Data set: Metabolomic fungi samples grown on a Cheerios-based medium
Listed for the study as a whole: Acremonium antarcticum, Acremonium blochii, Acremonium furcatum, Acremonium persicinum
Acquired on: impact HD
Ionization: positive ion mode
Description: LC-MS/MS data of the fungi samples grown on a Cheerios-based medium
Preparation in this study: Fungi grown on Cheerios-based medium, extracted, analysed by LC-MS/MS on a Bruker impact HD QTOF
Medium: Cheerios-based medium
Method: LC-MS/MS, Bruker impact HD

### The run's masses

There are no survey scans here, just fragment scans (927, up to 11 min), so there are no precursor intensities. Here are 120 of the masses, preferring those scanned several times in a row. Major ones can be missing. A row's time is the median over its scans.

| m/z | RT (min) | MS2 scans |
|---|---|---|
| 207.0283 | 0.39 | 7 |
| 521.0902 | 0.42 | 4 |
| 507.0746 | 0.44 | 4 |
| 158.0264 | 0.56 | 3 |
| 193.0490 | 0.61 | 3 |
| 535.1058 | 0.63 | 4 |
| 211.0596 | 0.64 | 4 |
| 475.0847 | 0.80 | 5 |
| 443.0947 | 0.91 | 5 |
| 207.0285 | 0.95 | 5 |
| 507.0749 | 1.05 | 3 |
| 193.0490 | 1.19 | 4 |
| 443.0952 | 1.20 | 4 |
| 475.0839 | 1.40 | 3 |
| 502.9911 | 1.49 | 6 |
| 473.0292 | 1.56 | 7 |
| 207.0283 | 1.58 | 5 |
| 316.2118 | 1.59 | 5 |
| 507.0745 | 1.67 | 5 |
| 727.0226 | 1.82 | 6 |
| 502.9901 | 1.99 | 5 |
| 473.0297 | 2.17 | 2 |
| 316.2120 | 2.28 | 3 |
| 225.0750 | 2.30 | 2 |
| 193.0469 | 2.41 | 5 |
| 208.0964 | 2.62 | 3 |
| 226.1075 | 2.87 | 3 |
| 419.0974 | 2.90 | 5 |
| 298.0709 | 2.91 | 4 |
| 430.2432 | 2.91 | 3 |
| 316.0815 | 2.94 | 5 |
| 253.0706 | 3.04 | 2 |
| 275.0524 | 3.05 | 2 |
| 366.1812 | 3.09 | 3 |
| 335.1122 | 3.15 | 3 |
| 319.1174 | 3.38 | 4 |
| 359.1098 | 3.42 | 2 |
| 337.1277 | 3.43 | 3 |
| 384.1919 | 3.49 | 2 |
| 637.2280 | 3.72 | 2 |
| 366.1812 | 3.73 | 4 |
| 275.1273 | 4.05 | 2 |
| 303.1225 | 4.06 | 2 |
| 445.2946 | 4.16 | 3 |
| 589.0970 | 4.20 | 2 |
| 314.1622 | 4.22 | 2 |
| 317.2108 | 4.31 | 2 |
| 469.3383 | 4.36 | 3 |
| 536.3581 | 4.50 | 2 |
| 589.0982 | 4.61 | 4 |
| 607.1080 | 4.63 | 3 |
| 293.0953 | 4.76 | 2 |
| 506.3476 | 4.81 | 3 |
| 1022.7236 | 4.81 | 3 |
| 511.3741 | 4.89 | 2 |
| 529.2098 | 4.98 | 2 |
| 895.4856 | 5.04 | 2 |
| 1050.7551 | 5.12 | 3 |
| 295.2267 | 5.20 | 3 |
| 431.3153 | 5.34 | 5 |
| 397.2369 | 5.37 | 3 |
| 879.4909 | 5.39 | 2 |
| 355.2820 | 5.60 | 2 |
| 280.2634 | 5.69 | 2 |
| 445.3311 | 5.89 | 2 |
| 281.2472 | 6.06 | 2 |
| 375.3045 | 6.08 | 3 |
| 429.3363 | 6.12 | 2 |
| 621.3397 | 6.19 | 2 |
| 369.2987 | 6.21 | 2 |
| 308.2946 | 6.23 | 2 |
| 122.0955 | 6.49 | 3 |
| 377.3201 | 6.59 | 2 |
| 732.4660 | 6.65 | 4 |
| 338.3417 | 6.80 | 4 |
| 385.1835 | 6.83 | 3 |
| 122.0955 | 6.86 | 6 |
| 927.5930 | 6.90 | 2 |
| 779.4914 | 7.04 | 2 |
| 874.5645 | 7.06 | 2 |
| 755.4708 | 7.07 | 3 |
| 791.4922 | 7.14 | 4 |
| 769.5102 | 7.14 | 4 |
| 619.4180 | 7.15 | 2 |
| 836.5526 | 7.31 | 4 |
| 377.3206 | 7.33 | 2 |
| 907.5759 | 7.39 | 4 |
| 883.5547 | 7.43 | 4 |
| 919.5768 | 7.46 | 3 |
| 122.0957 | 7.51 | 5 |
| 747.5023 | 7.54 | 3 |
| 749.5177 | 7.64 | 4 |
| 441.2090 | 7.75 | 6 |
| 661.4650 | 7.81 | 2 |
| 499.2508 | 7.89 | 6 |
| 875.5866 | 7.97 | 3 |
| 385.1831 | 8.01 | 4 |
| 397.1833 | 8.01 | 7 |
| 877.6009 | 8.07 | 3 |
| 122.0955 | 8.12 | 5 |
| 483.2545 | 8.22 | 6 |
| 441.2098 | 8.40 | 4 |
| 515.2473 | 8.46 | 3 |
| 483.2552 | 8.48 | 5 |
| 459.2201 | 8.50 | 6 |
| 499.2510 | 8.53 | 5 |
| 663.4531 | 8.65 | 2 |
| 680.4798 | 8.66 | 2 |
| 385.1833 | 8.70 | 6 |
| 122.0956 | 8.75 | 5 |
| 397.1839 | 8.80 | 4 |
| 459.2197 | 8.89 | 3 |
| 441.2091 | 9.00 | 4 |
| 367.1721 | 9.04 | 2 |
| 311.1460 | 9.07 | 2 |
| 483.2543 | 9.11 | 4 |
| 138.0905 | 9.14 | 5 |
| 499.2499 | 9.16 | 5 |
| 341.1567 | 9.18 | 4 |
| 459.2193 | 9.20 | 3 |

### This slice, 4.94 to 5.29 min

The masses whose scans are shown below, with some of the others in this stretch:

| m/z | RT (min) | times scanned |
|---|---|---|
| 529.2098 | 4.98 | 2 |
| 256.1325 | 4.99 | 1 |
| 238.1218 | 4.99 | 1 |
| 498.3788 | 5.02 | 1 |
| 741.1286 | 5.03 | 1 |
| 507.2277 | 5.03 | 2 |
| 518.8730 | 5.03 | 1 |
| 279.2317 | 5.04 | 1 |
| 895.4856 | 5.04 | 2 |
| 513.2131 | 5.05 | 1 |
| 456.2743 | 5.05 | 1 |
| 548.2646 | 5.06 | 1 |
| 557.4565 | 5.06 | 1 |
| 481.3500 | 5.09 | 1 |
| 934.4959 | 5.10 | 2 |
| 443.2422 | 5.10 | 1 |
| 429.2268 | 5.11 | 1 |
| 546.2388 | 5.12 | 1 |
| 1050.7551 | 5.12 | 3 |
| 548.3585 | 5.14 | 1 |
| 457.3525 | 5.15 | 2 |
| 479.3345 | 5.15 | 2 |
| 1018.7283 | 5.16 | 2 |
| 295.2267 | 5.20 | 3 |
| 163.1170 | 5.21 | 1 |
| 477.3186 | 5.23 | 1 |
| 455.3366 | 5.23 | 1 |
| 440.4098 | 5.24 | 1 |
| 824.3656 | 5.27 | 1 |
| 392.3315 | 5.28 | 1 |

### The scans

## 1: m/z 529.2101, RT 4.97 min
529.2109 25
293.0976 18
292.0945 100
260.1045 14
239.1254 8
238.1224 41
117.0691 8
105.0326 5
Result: C32H30N2O4, [M+Na]+: Asperphenamate or an isomer (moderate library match). c1ccccc1CC(COC(=O)C(Cc1ccccc1)NC(=O)c1ccccc1)NC(=O)c1ccccc1.
Fragment ions:
- m/z 105.0326 C7H5O+
- m/z 117.0691 C9H9+
- m/z 238.1224 C16H16NO+
- m/z 260.1045 C16H15NNaO+
- m/z 529.2109 C32H30N2NaO4+ (precursor)

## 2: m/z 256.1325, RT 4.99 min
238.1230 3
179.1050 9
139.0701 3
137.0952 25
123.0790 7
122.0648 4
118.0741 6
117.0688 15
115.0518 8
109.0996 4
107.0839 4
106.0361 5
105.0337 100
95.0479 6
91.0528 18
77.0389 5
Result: Best ion formula, uncertain: C16H18NO2+. This ion alone may not settle the call. Estimated probability 0.88.
Fragment ions:
- m/z 77.0389 C6H5+ (loss of C10H13NO2)
- m/z 95.0479 C6H7O+ (loss of C10H11NO)
- m/z 105.0337 C7H5O+ (loss of C9H13NO)
- m/z 117.0688 C9H9+ (loss of C7H9NO2)
- m/z 123.0790 C8H11O+ (loss of C8H7NO)
- m/z 137.0952 C9H13O+ (loss of C7H5NO)
- m/z 179.1050 C11H15O2+ (loss of C5H3N)

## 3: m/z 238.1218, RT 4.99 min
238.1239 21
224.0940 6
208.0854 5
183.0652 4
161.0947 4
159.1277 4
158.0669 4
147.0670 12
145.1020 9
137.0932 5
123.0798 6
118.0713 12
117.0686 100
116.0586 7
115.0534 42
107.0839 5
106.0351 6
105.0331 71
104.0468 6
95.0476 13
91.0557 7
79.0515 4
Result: Composition C16H16NO+; not identified further. May be an in-source fragment. Estimated probability 0.94.
Fragment ions:
- m/z 105.0331 C7H5O+ (loss of C9H11N)
- m/z 115.0534 C9H7+ (loss of C7H9NO)
- m/z 117.0686 C9H9+ (loss of C7H7NO)
- m/z 123.0798 C8H11O+ (loss of C8H5N)
- m/z 147.0670 C9H9NO+•
- m/z 161.0947 C11H13O+ (loss of C5H3N)
- m/z 238.1239 C16H16NO+ (precursor)

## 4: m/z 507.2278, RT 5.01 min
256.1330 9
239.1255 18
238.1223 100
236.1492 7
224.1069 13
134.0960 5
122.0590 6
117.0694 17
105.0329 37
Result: Comes out with scan 1, and the two masses fit one molecule, C32H30N2O4, as [M+Na]+ there and [M+H]+ here. [M+H]+ of Asperphenamate (C32H30N2O4); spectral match. O=C(NC(COC(=O)C(Cc1ccccc1)NC(=O)c1ccccc1)Cc1ccccc1)c1ccccc1.
Fragment ions:
- m/z 105.0329 C7H5O+ benzoyl
- m/z 117.0694 C9H9+
- m/z 122.0590 C7H8NO+ (piece *NC(=O)c1ccccc1)
- m/z 134.0960 C9H12N+
- m/z 224.1069 C15H14NO+ (piece *C(Cc1ccccc1)NC(=O)c1ccccc1)
- m/z 238.1223 C16H16NO+ (piece *CC(Cc1ccccc1)NC(=O)c1ccccc1)
- m/z 256.1330 C16H18NO2+

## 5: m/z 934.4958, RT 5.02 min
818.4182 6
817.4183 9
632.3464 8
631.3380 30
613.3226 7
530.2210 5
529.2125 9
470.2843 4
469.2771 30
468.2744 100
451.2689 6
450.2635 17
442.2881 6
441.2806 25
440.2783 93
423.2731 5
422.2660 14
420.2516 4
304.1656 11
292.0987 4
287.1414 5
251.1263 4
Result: Best ion formula, uncertain: C52H72NO14+. This ion alone may not settle the call. Estimated probability 0.75.
Fragment ions:
- m/z 251.1263 C14H19O4+
- m/z 287.1414 C21H19O+
- m/z 304.1656 C18H24O4+•
- m/z 420.2516 C27H34NO3+
- m/z 422.2660 C27H36NO3+
- m/z 423.2731 C24H39O6+
- m/z 440.2783 C27H38NO4+
- m/z 450.2635 C28H36NO4+
- m/z 468.2744 C28H38NO5+
- m/z 530.2210 C24H36NO12+

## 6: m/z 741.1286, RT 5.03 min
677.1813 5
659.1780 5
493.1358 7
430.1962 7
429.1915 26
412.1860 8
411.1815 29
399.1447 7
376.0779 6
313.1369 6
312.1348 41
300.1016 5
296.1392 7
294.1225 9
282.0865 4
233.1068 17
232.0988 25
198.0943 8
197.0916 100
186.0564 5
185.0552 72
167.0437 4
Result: Preussiadin A 130040, C32H32N6O7S4, [M+H]+, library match (level 2). SMILES CC(C)C12C(=O)N3C4Nc5ccccc5C4(C45c6ccccc6NC4N4C(=O)C6(CO)N(C)C(=O)C4(C5O)S6=S)C(O)C3(C(=O)N1C)S2=S Could also be Leptosin C (CC(C)C12SSC3(C(=O)N1C)C(O)C1(C45c6ccccc6NC4N4C(=O)C6(CO)SSC4(C(=O)N6C)C5O)c4ccccc4NC1N3C2=O).

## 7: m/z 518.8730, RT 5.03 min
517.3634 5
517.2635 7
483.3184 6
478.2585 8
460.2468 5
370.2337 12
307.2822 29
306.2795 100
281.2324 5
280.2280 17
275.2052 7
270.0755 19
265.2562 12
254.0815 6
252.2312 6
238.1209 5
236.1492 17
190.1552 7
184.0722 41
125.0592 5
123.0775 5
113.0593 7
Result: Small ions: 125.0592 C7H9O2+, 113.0593 C6H9O2+. No formula scored well. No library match.

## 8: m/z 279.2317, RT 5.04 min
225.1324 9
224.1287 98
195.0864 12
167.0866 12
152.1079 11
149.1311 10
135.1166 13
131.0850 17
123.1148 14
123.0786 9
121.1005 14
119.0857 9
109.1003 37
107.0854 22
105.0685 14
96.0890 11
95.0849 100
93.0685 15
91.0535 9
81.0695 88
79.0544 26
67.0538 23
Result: Composition C18H31O2+; not identified further. Estimated probability 1.00.
Fragment ions:
- m/z 67.0538 C5H7+
- m/z 79.0544 C6H7+
- m/z 81.0695 C6H9+ (loss of C12H22O2)
- m/z 91.0535 C7H7+ (loss of C11H24O2)
- m/z 93.0685 C7H9+ (loss of C11H22O2)
- m/z 95.0849 C7H11+ (loss of C11H20O2)
- m/z 107.0854 C8H11+ (loss of C10H20O2)
- m/z 109.1003 C8H13+ (loss of C10H18O2)
- m/z 119.0857 C9H11+ (loss of C9H20O2)
- m/z 121.1005 C9H13+ (loss of C9H18O2)
- m/z 131.0850 C10H11+
- m/z 135.1166 C10H15+ (loss of C8H16O2)
- m/z 149.1311 C11H17+ (loss of C7H14O2)

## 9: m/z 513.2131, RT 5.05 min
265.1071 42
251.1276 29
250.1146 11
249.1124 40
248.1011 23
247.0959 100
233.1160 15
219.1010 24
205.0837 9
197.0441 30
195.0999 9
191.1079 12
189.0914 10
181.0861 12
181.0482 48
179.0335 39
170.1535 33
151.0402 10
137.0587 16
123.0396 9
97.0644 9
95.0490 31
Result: Composition C28H33O9+; not identified further. Estimated probability 0.99.
Fragment ions:
- m/z 95.0490 C6H7O+
- m/z 97.0644 C6H9O+
- m/z 137.0587 C8H9O2+
- m/z 179.0335 C9H7O4+
- m/z 181.0482 C9H9O4+
- m/z 181.0861 C10H13O3+
- m/z 195.0999 C11H15O3+
- m/z 197.0441 C9H9O5+
- m/z 219.1010 C13H15O3+
- m/z 233.1160 C14H17O3+
- m/z 247.0959 C14H15O4+
- m/z 249.1124 C14H17O4+
- m/z 251.1276 C14H19O4+
- m/z 265.1071 C14H17O5+
Structure candidates for C28H32O9 [M+H]+, most likely first:
- Bisvertinolone, CC=CC=CC(=O)C1=C(O)C2(C)C3C(C(=O)C=CC=CC)=C(O)C(C)=C(O)C3(C)OC2(O)C(C)(O)C1=O: 0.29
- something else: 0.71

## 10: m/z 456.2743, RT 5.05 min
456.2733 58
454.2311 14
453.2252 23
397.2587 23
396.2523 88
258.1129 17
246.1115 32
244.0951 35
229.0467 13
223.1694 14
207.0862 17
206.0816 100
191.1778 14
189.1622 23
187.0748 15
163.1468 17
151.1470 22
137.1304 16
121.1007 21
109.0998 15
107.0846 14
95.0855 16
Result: Likely formula C27H37NO5 ([M+H]+, ion C27H38NO5+). Estimated probability 0.88.
Fragment ions:
- m/z 95.0855 C7H11+
- m/z 107.0846 C8H11+
- m/z 109.0998 C8H13+
- m/z 121.1007 C9H13+
- m/z 151.1470 C11H19+
- m/z 163.1468 C12H19+
- m/z 187.0748 C12H11O2+
- m/z 189.1622 C14H21+
- m/z 191.1778 C14H23+
- m/z 223.1694 C14H23O2+
- m/z 244.0951 C14H14NO3+
- m/z 246.1115 C14H16NO3+
- m/z 396.2523 C25H34NO3+ (loss of C2H4O2)
- m/z 456.2733 C27H38NO5+ (precursor)

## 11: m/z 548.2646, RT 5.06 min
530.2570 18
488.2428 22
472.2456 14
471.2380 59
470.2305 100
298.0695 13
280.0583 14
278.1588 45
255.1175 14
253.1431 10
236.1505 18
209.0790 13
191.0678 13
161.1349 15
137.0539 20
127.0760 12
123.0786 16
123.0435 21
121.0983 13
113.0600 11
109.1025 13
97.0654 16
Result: Mass differences fit C2H4O2 to 488.2428. Small ions: 113.0600 C6H9O2+. No formula scored well. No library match.

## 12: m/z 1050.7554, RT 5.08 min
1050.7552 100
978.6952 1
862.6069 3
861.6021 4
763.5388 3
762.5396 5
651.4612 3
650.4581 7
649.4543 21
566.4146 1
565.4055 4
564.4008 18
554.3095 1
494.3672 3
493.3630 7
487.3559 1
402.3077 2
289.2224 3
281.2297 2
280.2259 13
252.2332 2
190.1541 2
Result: Likely formula C54H99N9O11 ([M+H]+, ion C54H100N9O11+). Estimated probability 0.88.
Fragment ions:
- m/z 190.1541 C8H20N3O2+
- m/z 280.2259 C17H30NO2+
- m/z 289.2224 C13H29N4O3+
- m/z 649.4543 C35H61N4O7+
- m/z 762.5396 C35H72N9O9+
- m/z 862.6069 C44H80N9O8+ (loss of C10H20O3)
- m/z 978.6952 C50H92N9O10+ (loss of C4H8O)
- m/z 1050.7552 C54H100N9O11+ (precursor)

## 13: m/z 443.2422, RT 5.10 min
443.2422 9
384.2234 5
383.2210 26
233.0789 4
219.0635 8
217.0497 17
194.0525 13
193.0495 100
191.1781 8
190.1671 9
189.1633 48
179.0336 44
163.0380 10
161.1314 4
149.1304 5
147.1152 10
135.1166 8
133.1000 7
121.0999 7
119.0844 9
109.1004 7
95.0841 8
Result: Composition C26H35O6+; not identified further. Estimated probability 0.99.
Fragment ions:
- m/z 109.1004 C8H13+
- m/z 119.0844 C9H11+
- m/z 121.0999 C9H13+
- m/z 133.1000 C10H13+
- m/z 135.1166 C10H15+
- m/z 161.1314 C12H17+
- m/z 163.0380 C9H7O3+
- m/z 179.0336 C9H7O4+
- m/z 189.1633 C14H21+
- m/z 191.1781 C14H23+
- m/z 193.0495 C10H9O4+
- m/z 217.0497 C12H9O4+
- m/z 219.0635 C12H11O4+
- m/z 233.0789 C13H13O4+
- m/z 383.2210 C24H31O4+ (loss of C2H4O2)
- m/z 443.2422 C26H35O6+ (precursor)

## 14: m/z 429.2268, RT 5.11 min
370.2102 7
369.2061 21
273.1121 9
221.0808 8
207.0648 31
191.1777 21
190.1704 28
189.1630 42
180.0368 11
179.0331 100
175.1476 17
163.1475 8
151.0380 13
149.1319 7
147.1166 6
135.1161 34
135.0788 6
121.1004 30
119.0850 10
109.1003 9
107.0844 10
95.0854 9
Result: Level 3: C25H32O6 | [M+H]+ | C12(Cc3c(O)cc4c(c3O1)COC4=O)C(C)CCC1C(C)(C)C(OC(C)=O)CCC12C or isomer.
Fragment ions:
- m/z 95.0854 C7H11+
- m/z 107.0844 C8H11+
- m/z 109.1003 C8H13+
- m/z 119.0850 C9H11+
- m/z 121.1004 C9H13+
- m/z 135.1161 C10H15+
- m/z 147.1166 C11H15+
- m/z 149.1319 C11H17+
- m/z 151.0380 C8H7O3+
- m/z 163.1475 C12H19+
- m/z 175.1476 C13H19+
- m/z 179.0331 C9H7O4+
- m/z 189.1630 C14H21+
- m/z 190.1704 C14H22+•
- m/z 207.0648 C11H11O4+
- m/z 221.0808 C12H13O4+
- m/z 273.1121 C16H17O4+ (loss of C9H16O2)
- m/z 369.2061 C23H29O4+ (loss of C2H4O2)

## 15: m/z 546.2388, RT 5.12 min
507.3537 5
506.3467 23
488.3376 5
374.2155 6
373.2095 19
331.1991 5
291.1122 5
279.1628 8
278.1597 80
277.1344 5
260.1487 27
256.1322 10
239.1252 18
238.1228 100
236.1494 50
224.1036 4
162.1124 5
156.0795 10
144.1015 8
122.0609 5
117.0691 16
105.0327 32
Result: Composition C34H32N3O4+; not identified further. This scan alone may not settle the call.

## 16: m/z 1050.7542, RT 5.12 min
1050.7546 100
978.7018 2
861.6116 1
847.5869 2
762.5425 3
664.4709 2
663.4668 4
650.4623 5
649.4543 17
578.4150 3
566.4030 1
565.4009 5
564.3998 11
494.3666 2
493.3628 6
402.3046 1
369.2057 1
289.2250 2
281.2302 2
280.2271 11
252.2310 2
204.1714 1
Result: Likely formula C54H99N9O11 ([M+H]+, ion C54H100N9O11+). Estimated probability 0.75. Likely class: Peptidomimetics.
Fragment ions:
- m/z 252.2310 C16H30NO+
- m/z 280.2271 C17H30NO2+
- m/z 578.4150 C32H56N3O6+
- m/z 649.4543 C35H61N4O7+
- m/z 650.4623 C37H64NO8+
- m/z 861.6116 C45H81N8O8+ (loss of C9H19NO3)
- m/z 1050.7546 C54H100N9O11+ (precursor)
Structure candidates for C54H99N9O11 [M+H]+, most likely first:
- Emericellipsin A, CCCCCCCCC(C)C(=O)N1CCC(C)C1C(=O)NC(CC(C)CC(O)CC(=O)CC)C(=O)NC(C)C(=O)NC(C)(C)C(=O)NC(C(=O)NC(C)(CC)C(=O)NCCC(=O)NC(C)CNCCO)C(C)CC: 0.43
- something else: 0.57

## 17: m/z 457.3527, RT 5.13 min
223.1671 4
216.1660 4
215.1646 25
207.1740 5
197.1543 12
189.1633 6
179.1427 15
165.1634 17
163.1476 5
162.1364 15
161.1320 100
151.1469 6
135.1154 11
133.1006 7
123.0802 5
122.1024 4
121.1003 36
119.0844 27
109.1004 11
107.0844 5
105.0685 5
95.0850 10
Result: Best ion formula, uncertain: C26H49O6+. Estimated probability 0.57.
Fragment ions:
- m/z 95.0850 C7H11+
- m/z 105.0685 C8H9+
- m/z 107.0844 C8H11+
- m/z 109.1004 C8H13+
- m/z 119.0844 C9H11+
- m/z 121.1003 C9H13+
- m/z 123.0802 C8H11O+
- m/z 133.1006 C10H13+
- m/z 135.1154 C10H15+
- m/z 151.1469 C11H19+
- m/z 161.1320 C12H17+
- m/z 163.1476 C12H19+
- m/z 165.1634 C12H21+
- m/z 179.1427 C12H19O+
- m/z 189.1633 C14H21+
- m/z 207.1740 C14H23O+

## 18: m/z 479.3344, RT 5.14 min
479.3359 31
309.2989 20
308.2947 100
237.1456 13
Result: Best ion formula, uncertain: C26H48NaO6+. This scan alone may not settle the call.

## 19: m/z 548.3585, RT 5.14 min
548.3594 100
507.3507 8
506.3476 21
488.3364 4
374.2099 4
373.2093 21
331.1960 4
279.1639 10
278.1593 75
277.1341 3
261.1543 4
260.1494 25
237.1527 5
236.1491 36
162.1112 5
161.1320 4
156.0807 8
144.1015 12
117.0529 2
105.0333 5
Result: Mass differences fit C2H2O to 506.3476. Small ions: 161.1320 C12H17+, 156.0807 C11H10N+, 144.1015 C7H14NO2+. No formula scored well. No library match.

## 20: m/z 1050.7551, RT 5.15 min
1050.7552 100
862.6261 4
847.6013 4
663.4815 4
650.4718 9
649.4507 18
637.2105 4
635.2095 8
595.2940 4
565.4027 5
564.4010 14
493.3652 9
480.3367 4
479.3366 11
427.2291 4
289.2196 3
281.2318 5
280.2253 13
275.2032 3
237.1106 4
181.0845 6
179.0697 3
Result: Best ion formula, uncertain: C54H100N9O11+. Estimated probability 0.58.
Fragment ions:
- m/z 179.0697 C10H11O3+
- m/z 181.0845 C10H13O3+
- m/z 237.1106 C13H17O4+
- m/z 280.2253 C17H30NO2+
- m/z 281.2318 C15H29N4O+
- m/z 595.2940 C28H43N4O10+
- m/z 663.4815 C39H67O8+
- m/z 1050.7552 C54H100N9O11+ (precursor)
Structure candidates for C54H99N9O11 [M+H]+, most likely first:
- Emericellipsin A, CCCCCCCCC(C)C(=O)N1CCC(C)C1C(=O)NC(CC(C)CC(O)CC(=O)CC)C(=O)NC(C)C(=O)NC(C)(C)C(=O)NC(C(=O)NC(C)(CC)C(=O)NCCC(=O)NC(C)CNCCO)C(C)CC: 0.31
- something else: 0.69

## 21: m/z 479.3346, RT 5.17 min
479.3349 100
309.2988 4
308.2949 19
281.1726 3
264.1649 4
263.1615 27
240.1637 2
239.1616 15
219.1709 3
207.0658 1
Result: Best ion formula, uncertain: C26H48NaO6+. Estimated probability 0.78.
Fragment ions:
- m/z 219.1709 C13H24NaO+
- m/z 239.1616 C12H24NaO3+
- m/z 263.1615 C14H24NaO3+
- m/z 479.3349 C26H48NaO6+ (precursor)

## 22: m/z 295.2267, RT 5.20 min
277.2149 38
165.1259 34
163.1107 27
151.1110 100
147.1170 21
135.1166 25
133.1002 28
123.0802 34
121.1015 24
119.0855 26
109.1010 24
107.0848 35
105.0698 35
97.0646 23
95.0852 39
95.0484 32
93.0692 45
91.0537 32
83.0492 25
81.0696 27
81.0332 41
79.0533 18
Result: A weak lead: FA 18:3;O, C18H30O3, [M+H]+. Estimated probability 0.69.
Fragment ions:
- m/z 79.0533 C6H7+
- m/z 81.0332 C5H5O+
- m/z 81.0696 C6H9+
- m/z 83.0492 C5H7O+
- m/z 91.0537 C7H7+
- m/z 93.0692 C7H9+
- m/z 95.0484 C6H7O+
- m/z 95.0852 C7H11+
- m/z 97.0646 C6H9O+ (loss of C12H22O2)
- m/z 105.0698 C8H9+ (loss of C10H22O3)
- m/z 107.0848 C8H11+ (loss of C10H20O3)
- m/z 109.1010 C8H13+ (loss of C10H18O3)
- m/z 119.0855 C9H11+ (loss of C9H20O3)
- m/z 121.1015 C9H13+ (loss of C9H18O3)
- m/z 123.0802 C8H11O+ (loss of C10H20O2)
- m/z 133.1002 C10H13+ (loss of C8H18O3)
- m/z 135.1166 C10H15+ (loss of C8H16O3)
- m/z 147.1170 C11H15+ (loss of C7H16O3)
- m/z 151.1110 C10H15O+ (loss of C8H16O2)
- m/z 163.1107 C11H15O+ (loss of C7H16O2)
- m/z 165.1259 C11H17O+ (loss of C7H14O2)
- m/z 277.2149 C18H29O2+ (loss of H2O)

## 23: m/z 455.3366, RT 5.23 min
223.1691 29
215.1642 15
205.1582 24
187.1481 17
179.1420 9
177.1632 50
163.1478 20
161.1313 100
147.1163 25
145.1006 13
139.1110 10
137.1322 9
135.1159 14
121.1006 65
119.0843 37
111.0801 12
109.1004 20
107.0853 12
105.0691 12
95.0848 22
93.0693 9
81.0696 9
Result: Best ion formula, uncertain: C26H47O6+. This ion alone may not settle the call. Estimated probability 0.65.
Fragment ions:
- m/z 81.0696 C6H9+
- m/z 93.0693 C7H9+
- m/z 95.0848 C7H11+
- m/z 105.0691 C8H9+
- m/z 107.0853 C8H11+
- m/z 109.1004 C8H13+
- m/z 111.0801 C7H11O+
- m/z 119.0843 C9H11+
- m/z 121.1006 C9H13+
- m/z 135.1159 C10H15+
- m/z 137.1322 C10H17+
- m/z 139.1110 C9H15O+
- m/z 145.1006 C11H13+
- m/z 147.1163 C11H15+
- m/z 161.1313 C12H17+
- m/z 163.1478 C12H19+
- m/z 177.1632 C13H21+
- m/z 179.1420 C12H19O+
- m/z 187.1481 C14H19+
- m/z 205.1582 C14H21O+
- m/z 215.1642 C12H23O3+
- m/z 223.1691 C14H23O2+

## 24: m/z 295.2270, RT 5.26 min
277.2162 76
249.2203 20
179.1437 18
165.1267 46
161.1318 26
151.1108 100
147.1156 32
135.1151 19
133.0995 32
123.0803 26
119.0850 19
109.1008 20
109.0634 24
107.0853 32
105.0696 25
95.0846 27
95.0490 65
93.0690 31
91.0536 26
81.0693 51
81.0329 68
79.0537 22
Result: A weak lead: FA 18:3;O, C18H30O3, [M+H]+. Estimated probability 0.69.
Fragment ions:
- m/z 79.0537 C6H7+
- m/z 81.0329 C5H5O+
- m/z 81.0693 C6H9+
- m/z 91.0536 C7H7+
- m/z 93.0690 C7H9+
- m/z 95.0490 C6H7O+
- m/z 95.0846 C7H11+
- m/z 105.0696 C8H9+ (loss of C10H22O3)
- m/z 107.0853 C8H11+ (loss of C10H20O3)
- m/z 109.0634 C7H9O+ (loss of C11H22O2)
- m/z 109.1008 C8H13+ (loss of C10H18O3)
- m/z 119.0850 C9H11+ (loss of C9H20O3)
- m/z 123.0803 C8H11O+ (loss of C10H20O2)
- m/z 147.1156 C11H15+ (loss of C7H16O3)
- m/z 151.1108 C10H15O+ (loss of C8H16O2)
- m/z 161.1318 C12H17+ (loss of C6H14O3)
- m/z 165.1267 C11H17O+ (loss of C7H14O2)
- m/z 249.2203 C17H29O+ (loss of CH2O2)
- m/z 277.2162 C18H29O2+ (loss of H2O)

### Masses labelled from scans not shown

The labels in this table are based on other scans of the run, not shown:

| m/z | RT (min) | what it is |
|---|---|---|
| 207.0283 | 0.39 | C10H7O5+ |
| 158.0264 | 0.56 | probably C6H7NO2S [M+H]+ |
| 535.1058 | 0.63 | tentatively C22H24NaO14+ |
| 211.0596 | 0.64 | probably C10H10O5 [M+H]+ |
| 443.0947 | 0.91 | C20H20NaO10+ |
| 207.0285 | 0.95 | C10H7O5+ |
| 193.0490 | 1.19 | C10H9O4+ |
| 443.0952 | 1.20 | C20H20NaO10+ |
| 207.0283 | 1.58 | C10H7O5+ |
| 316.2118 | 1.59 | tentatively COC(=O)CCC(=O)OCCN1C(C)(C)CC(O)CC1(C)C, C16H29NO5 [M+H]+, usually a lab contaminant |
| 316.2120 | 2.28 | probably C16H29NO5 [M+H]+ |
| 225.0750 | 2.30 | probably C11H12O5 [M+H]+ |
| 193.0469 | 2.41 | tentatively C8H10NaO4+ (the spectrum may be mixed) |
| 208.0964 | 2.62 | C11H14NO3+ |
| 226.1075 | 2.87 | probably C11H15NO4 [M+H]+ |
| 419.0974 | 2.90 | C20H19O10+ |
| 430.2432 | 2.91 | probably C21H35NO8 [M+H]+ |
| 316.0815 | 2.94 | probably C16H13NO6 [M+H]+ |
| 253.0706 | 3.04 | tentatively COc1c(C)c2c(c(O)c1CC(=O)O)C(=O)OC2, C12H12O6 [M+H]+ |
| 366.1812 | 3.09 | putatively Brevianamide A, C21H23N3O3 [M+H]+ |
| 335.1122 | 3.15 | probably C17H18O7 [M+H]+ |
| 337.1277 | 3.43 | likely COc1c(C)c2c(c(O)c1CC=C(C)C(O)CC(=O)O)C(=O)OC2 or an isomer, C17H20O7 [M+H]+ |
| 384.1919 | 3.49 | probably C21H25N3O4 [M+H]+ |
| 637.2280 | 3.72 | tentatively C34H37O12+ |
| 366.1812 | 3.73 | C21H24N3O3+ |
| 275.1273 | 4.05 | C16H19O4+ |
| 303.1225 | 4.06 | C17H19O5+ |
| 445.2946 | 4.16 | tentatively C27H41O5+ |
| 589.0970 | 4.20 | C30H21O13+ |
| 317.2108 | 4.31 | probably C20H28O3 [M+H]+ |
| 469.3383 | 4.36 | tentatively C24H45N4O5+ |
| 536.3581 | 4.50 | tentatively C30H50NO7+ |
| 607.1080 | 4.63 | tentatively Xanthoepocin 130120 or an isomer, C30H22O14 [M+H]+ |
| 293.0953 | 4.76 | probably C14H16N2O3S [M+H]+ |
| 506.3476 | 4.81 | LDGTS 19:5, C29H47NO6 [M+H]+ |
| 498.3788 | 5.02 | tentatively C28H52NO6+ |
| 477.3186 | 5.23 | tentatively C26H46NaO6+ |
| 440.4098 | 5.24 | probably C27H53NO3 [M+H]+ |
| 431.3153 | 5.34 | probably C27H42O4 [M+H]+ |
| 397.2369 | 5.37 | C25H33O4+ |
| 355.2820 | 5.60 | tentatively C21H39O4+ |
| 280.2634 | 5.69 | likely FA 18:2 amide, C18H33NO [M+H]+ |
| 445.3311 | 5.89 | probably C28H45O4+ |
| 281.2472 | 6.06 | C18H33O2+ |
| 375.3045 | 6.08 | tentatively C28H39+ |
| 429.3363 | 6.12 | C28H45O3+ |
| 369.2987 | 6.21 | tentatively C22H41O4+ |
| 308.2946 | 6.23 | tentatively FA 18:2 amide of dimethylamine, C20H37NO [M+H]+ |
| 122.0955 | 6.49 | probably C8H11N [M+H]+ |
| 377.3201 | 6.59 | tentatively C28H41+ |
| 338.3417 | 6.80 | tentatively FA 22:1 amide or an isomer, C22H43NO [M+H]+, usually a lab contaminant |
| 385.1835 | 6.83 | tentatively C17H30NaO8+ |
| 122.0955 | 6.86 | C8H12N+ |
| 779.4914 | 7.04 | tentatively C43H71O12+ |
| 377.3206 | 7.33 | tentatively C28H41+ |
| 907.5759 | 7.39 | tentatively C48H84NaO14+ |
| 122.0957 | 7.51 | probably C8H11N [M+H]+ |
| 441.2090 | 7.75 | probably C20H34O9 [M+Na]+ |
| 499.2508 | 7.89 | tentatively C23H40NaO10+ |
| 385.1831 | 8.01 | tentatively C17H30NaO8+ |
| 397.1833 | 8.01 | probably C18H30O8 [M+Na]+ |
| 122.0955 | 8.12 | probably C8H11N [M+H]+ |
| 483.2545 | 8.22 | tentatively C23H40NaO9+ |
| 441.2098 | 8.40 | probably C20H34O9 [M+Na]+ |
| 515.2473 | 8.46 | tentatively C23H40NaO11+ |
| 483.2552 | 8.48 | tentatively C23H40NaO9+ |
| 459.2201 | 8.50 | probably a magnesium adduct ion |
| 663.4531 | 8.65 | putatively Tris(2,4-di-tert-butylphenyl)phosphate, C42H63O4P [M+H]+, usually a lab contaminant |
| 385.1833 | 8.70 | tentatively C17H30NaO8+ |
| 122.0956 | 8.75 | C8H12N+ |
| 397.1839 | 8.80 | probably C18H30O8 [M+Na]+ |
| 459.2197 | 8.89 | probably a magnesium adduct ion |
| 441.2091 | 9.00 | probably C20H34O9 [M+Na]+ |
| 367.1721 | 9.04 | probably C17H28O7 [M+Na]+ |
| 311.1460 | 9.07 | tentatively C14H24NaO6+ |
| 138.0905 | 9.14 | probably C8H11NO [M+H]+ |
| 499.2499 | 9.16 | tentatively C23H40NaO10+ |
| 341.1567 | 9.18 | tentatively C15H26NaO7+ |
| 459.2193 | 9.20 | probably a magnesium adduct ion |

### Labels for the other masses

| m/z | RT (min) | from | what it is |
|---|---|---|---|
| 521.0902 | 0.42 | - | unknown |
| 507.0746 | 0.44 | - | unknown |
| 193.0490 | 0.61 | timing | probably [M+H-H2O]+ of the molecule that gives 211.0596 (C10H10O5) |
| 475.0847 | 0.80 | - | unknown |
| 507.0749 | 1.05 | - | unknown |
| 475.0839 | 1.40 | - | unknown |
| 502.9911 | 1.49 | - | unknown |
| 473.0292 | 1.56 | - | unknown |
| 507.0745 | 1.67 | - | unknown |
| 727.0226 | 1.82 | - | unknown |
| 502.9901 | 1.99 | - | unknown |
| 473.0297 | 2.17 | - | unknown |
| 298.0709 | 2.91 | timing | probably [M+H-H2O]+ of the molecule that gives 316.0815 (C16H13NO6) |
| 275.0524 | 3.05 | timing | probably [M+Na]+ of the molecule that gives 253.0706 (tentatively COc1c(C)c2c(c(O)c1CC(=O)O)C(=O)OC2) |
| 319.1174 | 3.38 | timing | probably [M+H-H2O]+ of the molecule that gives 337.1277 (C17H20O7) |
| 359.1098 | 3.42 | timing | probably [M+Na]+ of the molecule that gives 337.1277 (C17H20O7) |
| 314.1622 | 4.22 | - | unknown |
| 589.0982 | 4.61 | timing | probably [M+H-H2O]+ of the molecule that gives 607.1080 (tentatively Xanthoepocin 130120 or an isomer) |
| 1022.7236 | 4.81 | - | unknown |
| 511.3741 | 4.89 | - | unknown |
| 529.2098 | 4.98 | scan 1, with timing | probably [M+Na]+ of the molecule that gives 507.2277 (putatively Asperphenamate) |
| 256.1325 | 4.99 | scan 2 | tentatively C16H18NO2+ |
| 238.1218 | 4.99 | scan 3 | probably C16H16NO+ |
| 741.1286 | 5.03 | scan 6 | putatively Preussiadin A 130040 or an isomer, C32H32N6O7S4 [M+H]+ |
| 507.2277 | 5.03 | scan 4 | putatively Asperphenamate, C32H30N2O4 [M+H]+ |
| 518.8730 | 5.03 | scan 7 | unknown |
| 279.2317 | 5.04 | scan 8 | C18H31O2+ |
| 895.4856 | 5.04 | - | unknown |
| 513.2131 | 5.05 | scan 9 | C28H33O9+ |
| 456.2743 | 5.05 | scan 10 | probably C27H37NO5 [M+H]+ |
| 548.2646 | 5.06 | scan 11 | unknown |
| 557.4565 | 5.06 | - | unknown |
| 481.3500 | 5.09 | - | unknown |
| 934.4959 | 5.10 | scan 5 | tentatively C52H72NO14+ |
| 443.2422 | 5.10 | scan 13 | C26H35O6+ |
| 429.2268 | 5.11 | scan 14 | tentatively CC(=O)OC1CCC2(C)C(CCC(C)C23Cc2c(O)cc4c(c2O3)COC4=O)C1(C)C or an isomer, C25H32O6 [M+H]+ |
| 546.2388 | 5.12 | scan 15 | probably C34H32N3O4+ |
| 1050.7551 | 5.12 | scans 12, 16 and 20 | probably C54H99N9O11 [M+H]+ |
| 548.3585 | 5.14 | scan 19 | unknown |
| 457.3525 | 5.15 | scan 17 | tentatively C26H49O6+ |
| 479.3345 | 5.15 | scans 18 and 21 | tentatively C26H48NaO6+ |
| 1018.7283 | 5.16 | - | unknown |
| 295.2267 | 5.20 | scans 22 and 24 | tentatively FA 18:3;O, C18H30O3 [M+H]+ |
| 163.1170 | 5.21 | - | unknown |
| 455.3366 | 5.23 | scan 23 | tentatively C26H47O6+ |
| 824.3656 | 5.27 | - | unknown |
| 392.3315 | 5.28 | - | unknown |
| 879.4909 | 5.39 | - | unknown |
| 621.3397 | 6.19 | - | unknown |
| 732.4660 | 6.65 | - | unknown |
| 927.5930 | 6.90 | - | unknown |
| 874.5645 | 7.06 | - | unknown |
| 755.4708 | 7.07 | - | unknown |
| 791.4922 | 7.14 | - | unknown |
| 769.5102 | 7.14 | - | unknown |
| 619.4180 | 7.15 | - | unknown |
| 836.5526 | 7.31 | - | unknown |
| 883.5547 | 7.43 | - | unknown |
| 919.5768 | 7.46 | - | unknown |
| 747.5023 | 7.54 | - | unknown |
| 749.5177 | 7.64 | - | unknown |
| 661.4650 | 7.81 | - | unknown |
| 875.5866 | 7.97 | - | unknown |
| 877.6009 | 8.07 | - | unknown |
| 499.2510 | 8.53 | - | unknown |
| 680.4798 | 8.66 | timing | probably [M+NH4]+ of the molecule that gives 663.4531 (putatively Tris(2,4-di-tert-butylphenyl)phosphate), usually a lab contaminant |
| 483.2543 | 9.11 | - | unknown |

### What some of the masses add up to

- At 0.64 min, 2 masses probably come from one molecule, C10H10O5: 211.0596 [M+H]+ and 193.0490 [M+H-H2O]+.
- At 2.94 min, 2 masses probably come from one molecule, C16H13NO6: 316.0815 [M+H]+ and 298.0709 [M+H-H2O]+.
- At 3.04 min, 2 masses probably come from one molecule, tentatively COc1c(C)c2c(c(O)c1CC(=O)O)C(=O)OC2 (C12H12O6): 253.0706 [M+H]+ and 275.0524 [M+Na]+.
- At 3.43 min, 3 masses probably come from one molecule, likely COc1c(C)c2c(c(O)c1CC=C(C)C(O)CC(=O)O)C(=O)OC2 or an isomer (C17H20O7): 337.1277 [M+H]+, 359.1098 [M+Na]+ and 319.1174 [M+H-H2O]+.
- At 4.63 min, 2 masses probably come from one molecule, tentatively Xanthoepocin 130120 or an isomer (C30H22O14): 607.1080 [M+H]+ and 589.0982 [M+H-H2O]+.
- At 5.03 min, 2 masses probably come from one molecule, putatively Asperphenamate (C32H30N2O4): 507.2277 [M+H]+ and 529.2098 [M+Na]+.
- At 8.65 min, 2 masses probably come from one molecule, putatively Tris(2,4-di-tert-butylphenyl)phosphate (C42H63O4P), usually a lab contaminant: 663.4531 [M+H]+ and 680.4798 [M+NH4]+.